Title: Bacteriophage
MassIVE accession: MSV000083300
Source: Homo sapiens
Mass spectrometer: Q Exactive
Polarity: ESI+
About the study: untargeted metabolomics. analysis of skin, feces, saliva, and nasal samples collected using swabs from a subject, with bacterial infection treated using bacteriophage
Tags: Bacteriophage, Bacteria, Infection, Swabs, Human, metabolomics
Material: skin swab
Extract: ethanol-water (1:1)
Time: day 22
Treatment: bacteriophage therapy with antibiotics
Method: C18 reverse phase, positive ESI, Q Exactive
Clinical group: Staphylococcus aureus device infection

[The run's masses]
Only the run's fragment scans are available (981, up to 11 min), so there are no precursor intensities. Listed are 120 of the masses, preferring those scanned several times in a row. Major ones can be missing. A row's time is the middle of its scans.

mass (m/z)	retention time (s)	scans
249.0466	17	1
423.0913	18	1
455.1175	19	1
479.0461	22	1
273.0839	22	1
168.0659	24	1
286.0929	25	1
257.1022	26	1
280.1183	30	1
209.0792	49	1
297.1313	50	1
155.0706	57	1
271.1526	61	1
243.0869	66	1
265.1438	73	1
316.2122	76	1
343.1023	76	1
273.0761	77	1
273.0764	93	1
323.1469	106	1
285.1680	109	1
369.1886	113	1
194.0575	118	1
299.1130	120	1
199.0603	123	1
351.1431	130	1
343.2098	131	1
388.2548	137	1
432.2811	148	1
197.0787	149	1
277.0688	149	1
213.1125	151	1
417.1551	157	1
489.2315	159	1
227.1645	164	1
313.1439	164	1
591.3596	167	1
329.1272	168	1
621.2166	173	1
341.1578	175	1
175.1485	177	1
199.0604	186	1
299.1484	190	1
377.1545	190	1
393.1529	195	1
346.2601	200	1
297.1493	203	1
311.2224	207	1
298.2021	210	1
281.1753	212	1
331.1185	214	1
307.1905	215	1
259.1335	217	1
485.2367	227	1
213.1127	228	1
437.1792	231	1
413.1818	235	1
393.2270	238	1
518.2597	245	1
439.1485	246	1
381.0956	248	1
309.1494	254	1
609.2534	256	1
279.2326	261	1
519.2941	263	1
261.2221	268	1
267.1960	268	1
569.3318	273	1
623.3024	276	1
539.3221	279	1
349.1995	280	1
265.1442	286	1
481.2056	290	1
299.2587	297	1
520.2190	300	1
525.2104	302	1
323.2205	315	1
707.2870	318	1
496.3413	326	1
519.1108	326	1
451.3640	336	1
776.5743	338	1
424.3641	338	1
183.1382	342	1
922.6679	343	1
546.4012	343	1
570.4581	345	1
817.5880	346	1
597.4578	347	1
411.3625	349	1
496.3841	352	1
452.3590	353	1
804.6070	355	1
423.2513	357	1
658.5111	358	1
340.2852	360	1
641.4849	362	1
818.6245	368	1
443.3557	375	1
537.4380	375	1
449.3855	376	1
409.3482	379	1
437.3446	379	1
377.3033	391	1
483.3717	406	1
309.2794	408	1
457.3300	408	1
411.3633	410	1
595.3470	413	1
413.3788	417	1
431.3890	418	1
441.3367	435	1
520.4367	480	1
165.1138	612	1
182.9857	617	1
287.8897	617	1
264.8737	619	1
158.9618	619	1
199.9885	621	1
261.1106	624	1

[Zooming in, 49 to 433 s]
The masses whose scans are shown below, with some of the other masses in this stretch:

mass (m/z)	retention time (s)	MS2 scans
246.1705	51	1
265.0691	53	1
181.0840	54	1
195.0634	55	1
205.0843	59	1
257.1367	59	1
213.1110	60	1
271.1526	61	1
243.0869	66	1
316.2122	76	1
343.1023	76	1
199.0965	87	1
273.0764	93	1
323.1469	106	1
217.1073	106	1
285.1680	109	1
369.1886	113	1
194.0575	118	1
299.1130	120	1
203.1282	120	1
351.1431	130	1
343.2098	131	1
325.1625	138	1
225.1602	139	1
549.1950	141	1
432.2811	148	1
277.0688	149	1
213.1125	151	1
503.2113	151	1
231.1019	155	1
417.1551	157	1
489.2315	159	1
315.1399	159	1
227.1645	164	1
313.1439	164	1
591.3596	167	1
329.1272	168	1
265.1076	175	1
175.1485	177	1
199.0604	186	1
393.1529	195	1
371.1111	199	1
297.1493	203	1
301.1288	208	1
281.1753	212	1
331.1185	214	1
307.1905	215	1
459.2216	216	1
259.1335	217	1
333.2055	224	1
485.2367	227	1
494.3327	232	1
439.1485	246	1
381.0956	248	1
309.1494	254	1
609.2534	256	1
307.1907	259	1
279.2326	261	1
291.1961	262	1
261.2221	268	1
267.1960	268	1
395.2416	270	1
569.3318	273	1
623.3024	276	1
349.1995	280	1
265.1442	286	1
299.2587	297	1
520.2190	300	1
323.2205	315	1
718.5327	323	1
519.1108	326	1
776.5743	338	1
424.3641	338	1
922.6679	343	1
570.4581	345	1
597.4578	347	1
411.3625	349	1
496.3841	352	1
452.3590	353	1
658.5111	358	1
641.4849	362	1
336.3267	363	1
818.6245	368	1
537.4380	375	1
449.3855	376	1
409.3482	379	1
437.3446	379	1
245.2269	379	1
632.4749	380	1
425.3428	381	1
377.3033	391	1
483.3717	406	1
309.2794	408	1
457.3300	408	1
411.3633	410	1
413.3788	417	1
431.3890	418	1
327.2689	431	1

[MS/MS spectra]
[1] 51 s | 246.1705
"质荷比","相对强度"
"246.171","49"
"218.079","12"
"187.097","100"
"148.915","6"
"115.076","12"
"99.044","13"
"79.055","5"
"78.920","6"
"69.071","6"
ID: Likely formula C12H24NO4 ([M]+, ion C12H24NO4+). Class: Organonitrogen compounds.
Fragment ions: 69.071 C5H9+ loss of C7H15NO4; 79.055 C6H7+; 99.044 C5H7O2+ loss of C7H17NO2; 115.076 C6H11O2+ loss of C6H13NO2; 187.097 C9H15O4+ loss of C3H9N; 246.171 C12H24NO4+ (precursor)

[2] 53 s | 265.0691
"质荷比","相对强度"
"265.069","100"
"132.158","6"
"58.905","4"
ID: The ion is C11H14NaO6+. Another ion of the same compound would help confirm this.

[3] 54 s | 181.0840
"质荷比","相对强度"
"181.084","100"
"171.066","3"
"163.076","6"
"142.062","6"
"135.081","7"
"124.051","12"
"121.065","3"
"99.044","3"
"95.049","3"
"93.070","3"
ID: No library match. Formula: undetermined. Low-mass fragments fit 142.062 C5H8N3O2+, 124.051 C5H6N3O+, 99.044 C5H7O2+.

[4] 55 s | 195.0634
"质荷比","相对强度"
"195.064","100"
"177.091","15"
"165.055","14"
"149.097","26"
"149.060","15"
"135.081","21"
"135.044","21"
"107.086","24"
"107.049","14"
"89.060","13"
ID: Ion formula probably C8H12NaO4+.

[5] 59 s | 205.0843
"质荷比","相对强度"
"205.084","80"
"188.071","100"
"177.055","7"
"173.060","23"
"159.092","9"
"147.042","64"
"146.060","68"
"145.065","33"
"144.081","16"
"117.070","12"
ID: Ion formula probably C10H14NaO3+. A better scan would help confirm this. Much of the strong signal is not assigned to this ion.

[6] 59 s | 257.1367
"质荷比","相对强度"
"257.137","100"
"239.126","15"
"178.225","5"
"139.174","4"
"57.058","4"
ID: Ion formula probably C11H22NaO5+. A better scan would help confirm this.
Fragment ions: 239.126 C11H20NaO4+ loss of H2O; 257.137 C11H22NaO5+ (precursor)

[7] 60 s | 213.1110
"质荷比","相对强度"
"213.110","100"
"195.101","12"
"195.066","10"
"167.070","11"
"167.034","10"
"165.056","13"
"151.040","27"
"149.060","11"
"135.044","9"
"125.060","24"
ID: Ion formula probably C9H18NaO4+. The call may need more than this one scan.

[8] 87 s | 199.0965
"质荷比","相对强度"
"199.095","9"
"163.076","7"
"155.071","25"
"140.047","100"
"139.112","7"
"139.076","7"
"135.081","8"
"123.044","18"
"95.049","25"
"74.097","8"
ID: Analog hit: a known compound | COc1cc(O)c(C(C)=O)cc1OC | [M+H]+ | delta +2.0157 | +H2. Formula C10H14O4, [M+H]+. The scaffold is a hypothesis.
Fragment ions: 95.049 C6H7O+ loss of C4H8O3; 123.044 C7H7O2+ loss of C3H8O2; 140.047 C7H8O3+•; 155.071 C8H11O3+ loss of C2H4O; 199.095 C10H15O4+ (precursor)

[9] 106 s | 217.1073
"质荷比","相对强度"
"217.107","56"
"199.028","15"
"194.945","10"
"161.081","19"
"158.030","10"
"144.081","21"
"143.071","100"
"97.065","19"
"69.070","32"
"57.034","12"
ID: Ion formula probably C10H17O5+. Another ion of the same compound would help confirm this.
Fragment ions: 57.034 C3H5O+ loss of C7H12O4; 69.070 C5H9+ loss of C5H8O5; 97.065 C6H9O+ loss of C4H8O4; 143.071 C7H11O3+ loss of C3H6O2; 161.081 C7H13O4+ loss of C3H4O; 217.107 C10H17O5+ (precursor)

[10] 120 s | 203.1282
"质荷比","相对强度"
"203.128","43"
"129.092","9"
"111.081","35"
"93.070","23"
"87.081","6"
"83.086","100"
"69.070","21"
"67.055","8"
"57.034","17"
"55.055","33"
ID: The ion is C10H19O4+.
Candidates, with the chance of each: O=C(CCCCCCO)OCC(O)CO as [M+H-H2O]+ (in silico), p=11%; 2,3-dihydroxypropyl hept-4-enoate, CCC=CCCC(=O)OCC(O)CO as [M+H]+, p=4%; something else, p=85%
Fragment ions: 55.055 C4H7+ loss of C6H12O4; 57.034 C3H5O+ loss of C7H14O3; 67.055 C5H7+ loss of C5H12O4; 69.070 C5H9+ loss of C5H10O4; 83.086 C6H11+ loss of C4H8O4; 87.081 C5H11O+ loss of C5H8O3; 93.070 C7H9+; 111.081 C7H11O+ loss of C3H8O3; 129.092 C7H13O2+ loss of C3H6O2; 203.128 C10H19O4+ (precursor)

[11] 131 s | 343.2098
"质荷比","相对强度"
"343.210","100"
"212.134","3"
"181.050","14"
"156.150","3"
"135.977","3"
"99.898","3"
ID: Ion formula probably C16H32NaO6+.

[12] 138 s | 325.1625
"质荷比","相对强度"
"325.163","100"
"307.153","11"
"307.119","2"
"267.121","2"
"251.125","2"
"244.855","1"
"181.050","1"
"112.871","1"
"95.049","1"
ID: Likely formula C15H26O6 ([M+Na]+, ion C15H26NaO6+).
Fragment ions: 95.049 C6H7O+; 251.125 C12H20NaO4+ loss of C3H6O2; 267.121 C12H20NaO5+ loss of C3H6O; 307.153 C15H24NaO5+ loss of H2O; 325.163 C15H26NaO6+ (precursor)

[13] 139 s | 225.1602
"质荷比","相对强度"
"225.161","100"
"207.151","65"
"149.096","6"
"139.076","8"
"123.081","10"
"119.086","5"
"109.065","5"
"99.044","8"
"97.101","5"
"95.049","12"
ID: Likely formula C12H20N2O2 ([M+H]+, ion C12H21N2O2+).
Fragment ions: 95.049 C6H7O+ loss of C6H14N2O; 97.101 C7H13+ loss of C5H8N2O2; 99.044 C5H7O2+ loss of C7H14N2; 109.065 C7H9O+ loss of C5H12N2O; 119.086 C9H11+ loss of C3H10N2O2; 123.081 C8H11O+ loss of C4H10N2O; 139.076 C8H11O2+ loss of C4H10N2; 149.096 C10H13O+ loss of C2H8N2O; 207.151 C12H19N2O+ loss of H2O; 225.161 C12H21N2O2+ (precursor)

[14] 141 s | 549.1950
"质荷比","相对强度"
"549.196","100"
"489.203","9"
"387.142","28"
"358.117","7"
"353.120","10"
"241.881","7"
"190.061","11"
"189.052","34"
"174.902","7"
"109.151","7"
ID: Ion formula probably C25H34NaO12+.
Fragment ions: 189.052 C9H10NaO3+; 190.061 C9H11NaO3+•; 387.142 C19H24NaO7+ loss of C6H10O5; 549.196 C25H34NaO12+ (precursor)

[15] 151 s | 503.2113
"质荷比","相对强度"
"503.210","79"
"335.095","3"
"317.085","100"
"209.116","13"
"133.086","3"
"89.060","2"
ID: The ion is C21H36NaO12+.
Fragment ions: 209.116 C10H18NaO3+; 317.085 C11H18NaO9+ loss of C10H18O3; 503.210 C21H36NaO12+ (precursor)

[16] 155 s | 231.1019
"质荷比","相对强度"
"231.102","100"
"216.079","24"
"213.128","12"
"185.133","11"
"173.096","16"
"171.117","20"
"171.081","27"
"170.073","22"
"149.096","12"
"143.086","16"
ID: The ion is C14H15O3+.
Fragment ions: 143.086 C11H11+ loss of C3H4O3; 149.096 C10H13O+ loss of C4H2O2; 170.073 C12H10O+•; 171.081 C12H11O+ loss of C2H4O2; 173.096 C12H13O+ loss of C2H2O2; 216.079 C13H12O3+•; 231.102 C14H15O3+ (precursor)

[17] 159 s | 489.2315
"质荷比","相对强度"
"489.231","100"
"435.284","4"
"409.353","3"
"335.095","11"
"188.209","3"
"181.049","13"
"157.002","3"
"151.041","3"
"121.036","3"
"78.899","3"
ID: Ion formula probably C21H38NaO11+.

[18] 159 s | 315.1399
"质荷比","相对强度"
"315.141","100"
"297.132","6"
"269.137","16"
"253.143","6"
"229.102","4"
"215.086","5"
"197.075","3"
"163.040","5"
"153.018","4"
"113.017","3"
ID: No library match. Formula: undetermined.

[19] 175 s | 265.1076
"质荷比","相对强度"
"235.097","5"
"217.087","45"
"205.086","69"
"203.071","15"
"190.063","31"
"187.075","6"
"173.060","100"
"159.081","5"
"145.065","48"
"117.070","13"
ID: The ion is C14H17O5+.
Fragment ions: 117.070 C9H9+ loss of C5H8O5; 145.065 C10H9O+ loss of C4H8O4; 159.081 C11H11O+ loss of C3H6O4; 173.060 C11H9O2+ loss of C3H8O3; 187.075 C12H11O2+ loss of C2H6O3; 190.063 C11H10O3+•; 203.071 C12H11O3+ loss of C2H6O2; 205.086 C12H13O3+ loss of C2H4O2; 217.087 C13H13O3+ loss of CH4O2; 235.097 C13H15O4+ loss of CH2O

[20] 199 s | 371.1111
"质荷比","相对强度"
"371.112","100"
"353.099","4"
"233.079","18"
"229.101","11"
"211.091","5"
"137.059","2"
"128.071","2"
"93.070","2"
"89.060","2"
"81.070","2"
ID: Likely formula C18H20O7 ([M+Na]+, ion C18H20NaO7+).
Fragment ions: 81.070 C6H9+; 89.060 C4H9O2+; 93.070 C7H9+; 137.059 C8H9O2+; 233.079 C11H14NaO4+ loss of C7H6O3; 371.112 C18H20NaO7+ (precursor)

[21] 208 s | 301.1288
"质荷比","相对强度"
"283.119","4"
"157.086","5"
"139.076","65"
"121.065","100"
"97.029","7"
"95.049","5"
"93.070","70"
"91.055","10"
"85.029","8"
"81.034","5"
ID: Level 3: related to the [M+H-H2O]+ ion of Bartsioside, OCC1=CCC2C=COC(OC3OC(CO)C(O)C(O)C3O)C12, with -C (-12.0000 Da). Ion formula C14H21O7+. The formula is firmer than the structure.
Fragment ions: 81.034 C5H5O+; 85.029 C4H5O2+; 91.055 C7H7+; 93.070 C7H9+; 95.049 C6H7O+; 97.029 C5H5O2+; 121.065 C8H9O+ loss of C6H12O6; 139.076 C8H11O2+ loss of C6H10O5; 283.119 C14H19O6+ loss of H2O

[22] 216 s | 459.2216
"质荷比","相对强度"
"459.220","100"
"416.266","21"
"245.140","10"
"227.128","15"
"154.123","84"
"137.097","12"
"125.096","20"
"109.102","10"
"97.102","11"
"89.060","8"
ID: Ion formula probably C20H36NaO10+. Another ion of the same compound would help confirm this.

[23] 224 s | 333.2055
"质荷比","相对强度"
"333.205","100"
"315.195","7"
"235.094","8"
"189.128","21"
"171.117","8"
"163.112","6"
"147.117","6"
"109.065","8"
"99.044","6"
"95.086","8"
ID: The ion is C20H29O4+.
Fragment ions: 95.086 C7H11+; 99.044 C5H7O2+; 109.065 C7H9O+; 147.117 C11H15+ loss of C9H14O4; 163.112 C11H15O+ loss of C9H14O3; 171.117 C13H15+ loss of C7H14O4; 189.128 C13H17O+ loss of C7H12O3; 333.205 C20H29O4+ (precursor)

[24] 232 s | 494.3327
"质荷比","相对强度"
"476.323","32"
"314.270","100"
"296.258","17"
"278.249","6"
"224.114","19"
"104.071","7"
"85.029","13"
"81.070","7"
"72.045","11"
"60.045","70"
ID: Likely formula C24H47NO9 ([M+H]+, ion C24H48NO9+).
Fragment ions: 60.045 C2H6NO+; 72.045 C3H6NO+; 81.070 C6H9+; 85.029 C4H5O2+; 104.071 C4H10NO2+; 224.114 C8H18NO6+; 296.258 C18H34NO2+ loss of C6H14O7; 314.270 C18H36NO3+ loss of C6H12O6; 476.323 C24H46NO8+ loss of H2O

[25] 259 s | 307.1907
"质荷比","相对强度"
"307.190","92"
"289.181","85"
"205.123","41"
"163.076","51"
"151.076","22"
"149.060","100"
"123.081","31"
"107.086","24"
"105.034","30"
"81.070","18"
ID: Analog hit: FA 18:2;O3 | [M+H-2H2O]+ | delta +13.9793 | +O -H2. That gives C18H27O4+. The link is tentative.
Fragment ions: 81.070 C6H9+; 105.034 C7H5O+; 107.086 C8H11+; 123.081 C8H11O+ loss of C10H16O3; 149.060 C9H9O2+ loss of C9H18O2; 151.076 C9H11O2+ loss of C9H16O2; 163.076 C10H11O2+ loss of C8H16O2; 289.181 C18H25O3+ loss of H2O; 307.190 C18H27O4+ (precursor)

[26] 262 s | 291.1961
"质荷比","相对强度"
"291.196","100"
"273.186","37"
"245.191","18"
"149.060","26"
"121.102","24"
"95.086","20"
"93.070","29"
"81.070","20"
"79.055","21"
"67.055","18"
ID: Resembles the [M+H-2H2O]+ spectrum of FA 18:2;O3 (m/z 293.2111); the precursor differs by -H2. Ion formula C18H27O3+. The formula is firmer than the structure.
Fragment ions: 67.055 C5H7+; 79.055 C6H7+; 81.070 C6H9+; 93.070 C7H9+ loss of C11H18O3; 95.086 C7H11+ loss of C11H16O3; 121.102 C9H13+ loss of C9H14O3; 245.191 C17H25O+ loss of CH2O2; 273.186 C18H25O2+ loss of H2O; 291.196 C18H27O3+ (precursor)

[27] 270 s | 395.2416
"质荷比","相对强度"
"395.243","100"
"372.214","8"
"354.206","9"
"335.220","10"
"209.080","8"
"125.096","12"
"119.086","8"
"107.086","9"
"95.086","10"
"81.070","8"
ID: Ion formula probably C20H36NaO6+.
Fragment ions: 81.070 C6H9+; 95.086 C7H11+; 107.086 C8H11+; 119.086 C9H11+; 125.096 C8H13O+; 209.080 C9H14NaO4+ loss of C11H22O2; 335.220 C18H32NaO4+ loss of C2H4O2; 395.243 C20H36NaO6+ (precursor)

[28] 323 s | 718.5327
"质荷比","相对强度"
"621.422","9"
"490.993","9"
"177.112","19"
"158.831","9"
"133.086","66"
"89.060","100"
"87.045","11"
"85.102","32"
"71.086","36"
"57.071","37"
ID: Likely formula C35H72O13 ([M+NH4]+, ion C35H76NO13+). Class: Organooxygen compounds.
Candidates for C35H72O13 [M+NH4]+, with the chance of each: CCCCCCCCCCCOCCOCCOCCOCCOCCOCCOCCOCCOCCOCCOCCOCCO, p=48%; something else, p=52%
Fragment ions: 57.071 C4H9+; 71.086 C5H11+; 85.102 C6H13+; 87.045 C4H7O2+; 89.060 C4H9O2+; 133.086 C6H13O3+; 177.112 C8H17O4+

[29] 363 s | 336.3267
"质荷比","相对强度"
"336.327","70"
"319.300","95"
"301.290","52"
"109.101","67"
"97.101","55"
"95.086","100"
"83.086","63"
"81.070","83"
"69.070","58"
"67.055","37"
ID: Likely formula C22H41NO ([M+H]+, ion C22H42NO+).
Fragment ions: 67.055 C5H7+; 69.070 C5H9+; 81.070 C6H9+; 83.086 C6H11+; 95.086 C7H11+; 97.101 C7H13+; 109.101 C8H13+; 301.290 C22H37+ loss of H2O + NH3; 319.300 C22H39O+ loss of NH3; 336.327 C22H42NO+ (precursor)

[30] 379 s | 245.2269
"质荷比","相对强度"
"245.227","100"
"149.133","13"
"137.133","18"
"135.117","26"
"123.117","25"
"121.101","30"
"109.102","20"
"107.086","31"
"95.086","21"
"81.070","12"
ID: Ion formula probably C18H29+.
Fragment ions: 81.070 C6H9+ loss of C12H20; 95.086 C7H11+ loss of C11H18; 107.086 C8H11+ loss of C10H18; 109.102 C8H13+ loss of C10H16; 121.101 C9H13+ loss of C9H16; 123.117 C9H15+ loss of C9H14; 135.117 C10H15+ loss of C8H14; 137.133 C10H17+ loss of C8H12; 149.133 C11H17+ loss of C7H12; 245.227 C18H29+ (precursor)

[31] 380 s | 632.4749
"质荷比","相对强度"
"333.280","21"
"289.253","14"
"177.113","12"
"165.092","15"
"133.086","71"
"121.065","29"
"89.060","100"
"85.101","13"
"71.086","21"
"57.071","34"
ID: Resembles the [M+NH4]+ spectrum of Nonoxynol-9 (CCCCCCCCCc1ccc(OCCOCCOCCOCCOCCOCCOCCOCCOCCO)cc1, m/z 634.4525); the precursor differs by +CH2 -O. Formula C34H62O9, [M+NH4]+. The link is tentative.
Fragment ions: 57.071 C4H9+; 71.086 C5H11+; 85.101 C6H13+; 121.065 C8H9O+; 165.092 C10H13O2+; 289.253 C20H33O+; 333.280 C22H37O2+

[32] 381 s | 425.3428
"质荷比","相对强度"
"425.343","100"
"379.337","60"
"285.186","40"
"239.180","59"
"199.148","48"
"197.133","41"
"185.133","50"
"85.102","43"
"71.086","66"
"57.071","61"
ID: The ion is C29H45O2+.
Fragment ions: 57.071 C4H9+; 71.086 C5H11+; 85.102 C6H13+; 185.133 C14H17+; 197.133 C15H17+; 199.148 C15H19+; 239.180 C18H23+ loss of C11H22O2; 285.186 C19H25O2+ loss of C10H20; 379.337 C28H43+ loss of CH2O2; 425.343 C29H45O2+ (precursor)

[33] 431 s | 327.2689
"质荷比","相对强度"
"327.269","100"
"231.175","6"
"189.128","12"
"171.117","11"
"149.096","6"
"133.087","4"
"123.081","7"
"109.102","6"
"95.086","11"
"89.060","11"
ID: Ion formula probably C23H35O+.
Candidates for C23H34O [M+H]+, with the chance of each: CCCC=C1CCC2C3CCC4=C(CC=C(OC)C4)C3CCC12C, p=13%; COc1cc(C)cc(CC2C(C)=CCC3C(C)(C)CCCC23C)c1, p=5%; something else, p=82%
Fragment ions: 95.086 C7H11+; 109.102 C8H13+; 123.081 C8H11O+; 149.096 C10H13O+ loss of C13H22; 171.117 C13H15+ loss of C10H20O; 189.128 C13H17O+ loss of C10H18; 231.175 C16H23O+ loss of C7H12; 327.269 C23H35O+ (precursor)

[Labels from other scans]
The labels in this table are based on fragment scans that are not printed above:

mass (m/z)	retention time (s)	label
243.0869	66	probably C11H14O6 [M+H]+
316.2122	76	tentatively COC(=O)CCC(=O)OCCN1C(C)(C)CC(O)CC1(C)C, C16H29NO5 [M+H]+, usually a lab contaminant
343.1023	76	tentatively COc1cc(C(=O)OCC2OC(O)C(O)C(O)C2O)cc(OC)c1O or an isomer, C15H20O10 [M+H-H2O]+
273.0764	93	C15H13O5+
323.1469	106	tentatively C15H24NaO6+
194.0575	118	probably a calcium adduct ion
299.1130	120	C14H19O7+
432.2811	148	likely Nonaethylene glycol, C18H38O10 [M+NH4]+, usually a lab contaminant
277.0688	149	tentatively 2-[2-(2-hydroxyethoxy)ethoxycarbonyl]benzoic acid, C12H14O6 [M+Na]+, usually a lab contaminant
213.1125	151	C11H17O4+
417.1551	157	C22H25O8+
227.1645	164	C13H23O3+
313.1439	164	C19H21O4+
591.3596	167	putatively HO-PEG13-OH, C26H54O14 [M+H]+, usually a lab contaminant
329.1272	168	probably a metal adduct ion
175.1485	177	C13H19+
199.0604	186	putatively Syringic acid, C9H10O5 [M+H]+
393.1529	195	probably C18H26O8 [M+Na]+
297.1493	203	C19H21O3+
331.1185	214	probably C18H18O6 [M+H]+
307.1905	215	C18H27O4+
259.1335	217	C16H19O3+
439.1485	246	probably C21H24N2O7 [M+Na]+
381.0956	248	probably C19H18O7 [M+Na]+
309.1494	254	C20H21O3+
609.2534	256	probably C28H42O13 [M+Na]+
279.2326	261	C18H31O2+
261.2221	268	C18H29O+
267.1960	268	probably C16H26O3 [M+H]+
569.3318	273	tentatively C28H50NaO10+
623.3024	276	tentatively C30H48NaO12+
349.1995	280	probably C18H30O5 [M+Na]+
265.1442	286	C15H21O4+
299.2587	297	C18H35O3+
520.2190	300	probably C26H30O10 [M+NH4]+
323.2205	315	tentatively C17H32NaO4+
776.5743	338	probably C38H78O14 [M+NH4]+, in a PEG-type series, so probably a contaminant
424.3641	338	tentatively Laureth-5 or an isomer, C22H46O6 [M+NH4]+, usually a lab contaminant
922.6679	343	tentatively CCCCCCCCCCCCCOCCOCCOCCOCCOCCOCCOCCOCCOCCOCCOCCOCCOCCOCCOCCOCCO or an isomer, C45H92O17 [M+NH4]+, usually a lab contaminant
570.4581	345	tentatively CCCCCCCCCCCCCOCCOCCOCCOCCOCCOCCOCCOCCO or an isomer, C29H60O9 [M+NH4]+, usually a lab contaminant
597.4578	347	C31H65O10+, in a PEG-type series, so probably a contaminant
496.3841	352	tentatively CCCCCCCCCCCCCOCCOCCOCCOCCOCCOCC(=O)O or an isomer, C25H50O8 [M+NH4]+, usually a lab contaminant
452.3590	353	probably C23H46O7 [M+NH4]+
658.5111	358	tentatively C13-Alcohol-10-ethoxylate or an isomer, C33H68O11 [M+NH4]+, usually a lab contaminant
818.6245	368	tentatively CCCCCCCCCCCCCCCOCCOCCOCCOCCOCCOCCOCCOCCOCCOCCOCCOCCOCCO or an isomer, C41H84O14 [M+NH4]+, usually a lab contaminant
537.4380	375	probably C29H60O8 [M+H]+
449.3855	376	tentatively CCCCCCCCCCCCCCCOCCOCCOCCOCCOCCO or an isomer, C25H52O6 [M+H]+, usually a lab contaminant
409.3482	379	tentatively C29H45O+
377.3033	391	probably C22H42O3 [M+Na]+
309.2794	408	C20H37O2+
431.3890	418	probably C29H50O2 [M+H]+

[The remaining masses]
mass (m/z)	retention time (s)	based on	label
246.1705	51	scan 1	probably C12H24NO4 [M]+
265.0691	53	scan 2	probably C11H14NaO6+
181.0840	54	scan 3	unassigned
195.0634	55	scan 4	tentatively C8H12NaO4+
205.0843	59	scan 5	tentatively C10H14NaO3+ (the spectrum may be mixed)
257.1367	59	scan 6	tentatively C11H22NaO5+
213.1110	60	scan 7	tentatively C9H18NaO4+
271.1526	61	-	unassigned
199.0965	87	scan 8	probably C10H14O4 [M+H]+
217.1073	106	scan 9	tentatively C10H17O5+
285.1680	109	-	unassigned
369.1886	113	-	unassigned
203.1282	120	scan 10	C10H19O4+
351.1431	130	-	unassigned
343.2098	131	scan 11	tentatively C16H32NaO6+
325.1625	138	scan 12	probably C15H26O6 [M+Na]+
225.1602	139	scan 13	probably C12H20N2O2 [M+H]+
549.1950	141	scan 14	tentatively C25H34NaO12+
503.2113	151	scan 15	C21H36NaO12+
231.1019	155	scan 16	C14H15O3+
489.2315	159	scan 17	tentatively C21H38NaO11+
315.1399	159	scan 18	unassigned
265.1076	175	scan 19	C14H17O5+
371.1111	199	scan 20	probably C18H20O7 [M+Na]+
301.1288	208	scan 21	C14H21O7+
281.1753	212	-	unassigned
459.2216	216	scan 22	tentatively C20H36NaO10+
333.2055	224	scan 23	C20H29O4+
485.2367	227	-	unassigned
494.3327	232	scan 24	probably C24H47NO9 [M+H]+
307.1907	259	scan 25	C18H27O4+
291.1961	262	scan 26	C18H27O3+
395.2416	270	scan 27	tentatively C20H36NaO6+
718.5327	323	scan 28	probably C35H72O13 [M+NH4]+, in a PEG-type series, so probably a contaminant
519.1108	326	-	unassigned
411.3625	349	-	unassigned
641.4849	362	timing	probably [M+H]+ of the molecule that gives 658.5111 (tentatively C13-Alcohol-10-ethoxylate or an isomer), usually a lab contaminant
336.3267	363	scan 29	probably C22H41NO [M+H]+
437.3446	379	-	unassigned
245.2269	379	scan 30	tentatively C18H29+
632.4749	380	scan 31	probably C34H62O9 [M+NH4]+
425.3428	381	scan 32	C29H45O2+
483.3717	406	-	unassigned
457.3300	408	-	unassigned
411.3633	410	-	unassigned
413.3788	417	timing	probably [M+H-H2O]+ of the molecule that gives 431.3890 (C29H50O2)
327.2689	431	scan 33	tentatively C23H35O+

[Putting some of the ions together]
- At 358 s, 2 masses probably come from one molecule, tentatively C13-Alcohol-10-ethoxylate or an isomer (C33H68O11), usually a lab contaminant: 658.5111 [M+NH4]+ and 641.4849 [M+H]+.
- At 418 s, 2 masses probably come from one molecule, C29H50O2: 431.3890 [M+H]+ and 413.3788 [M+H-H2O]+.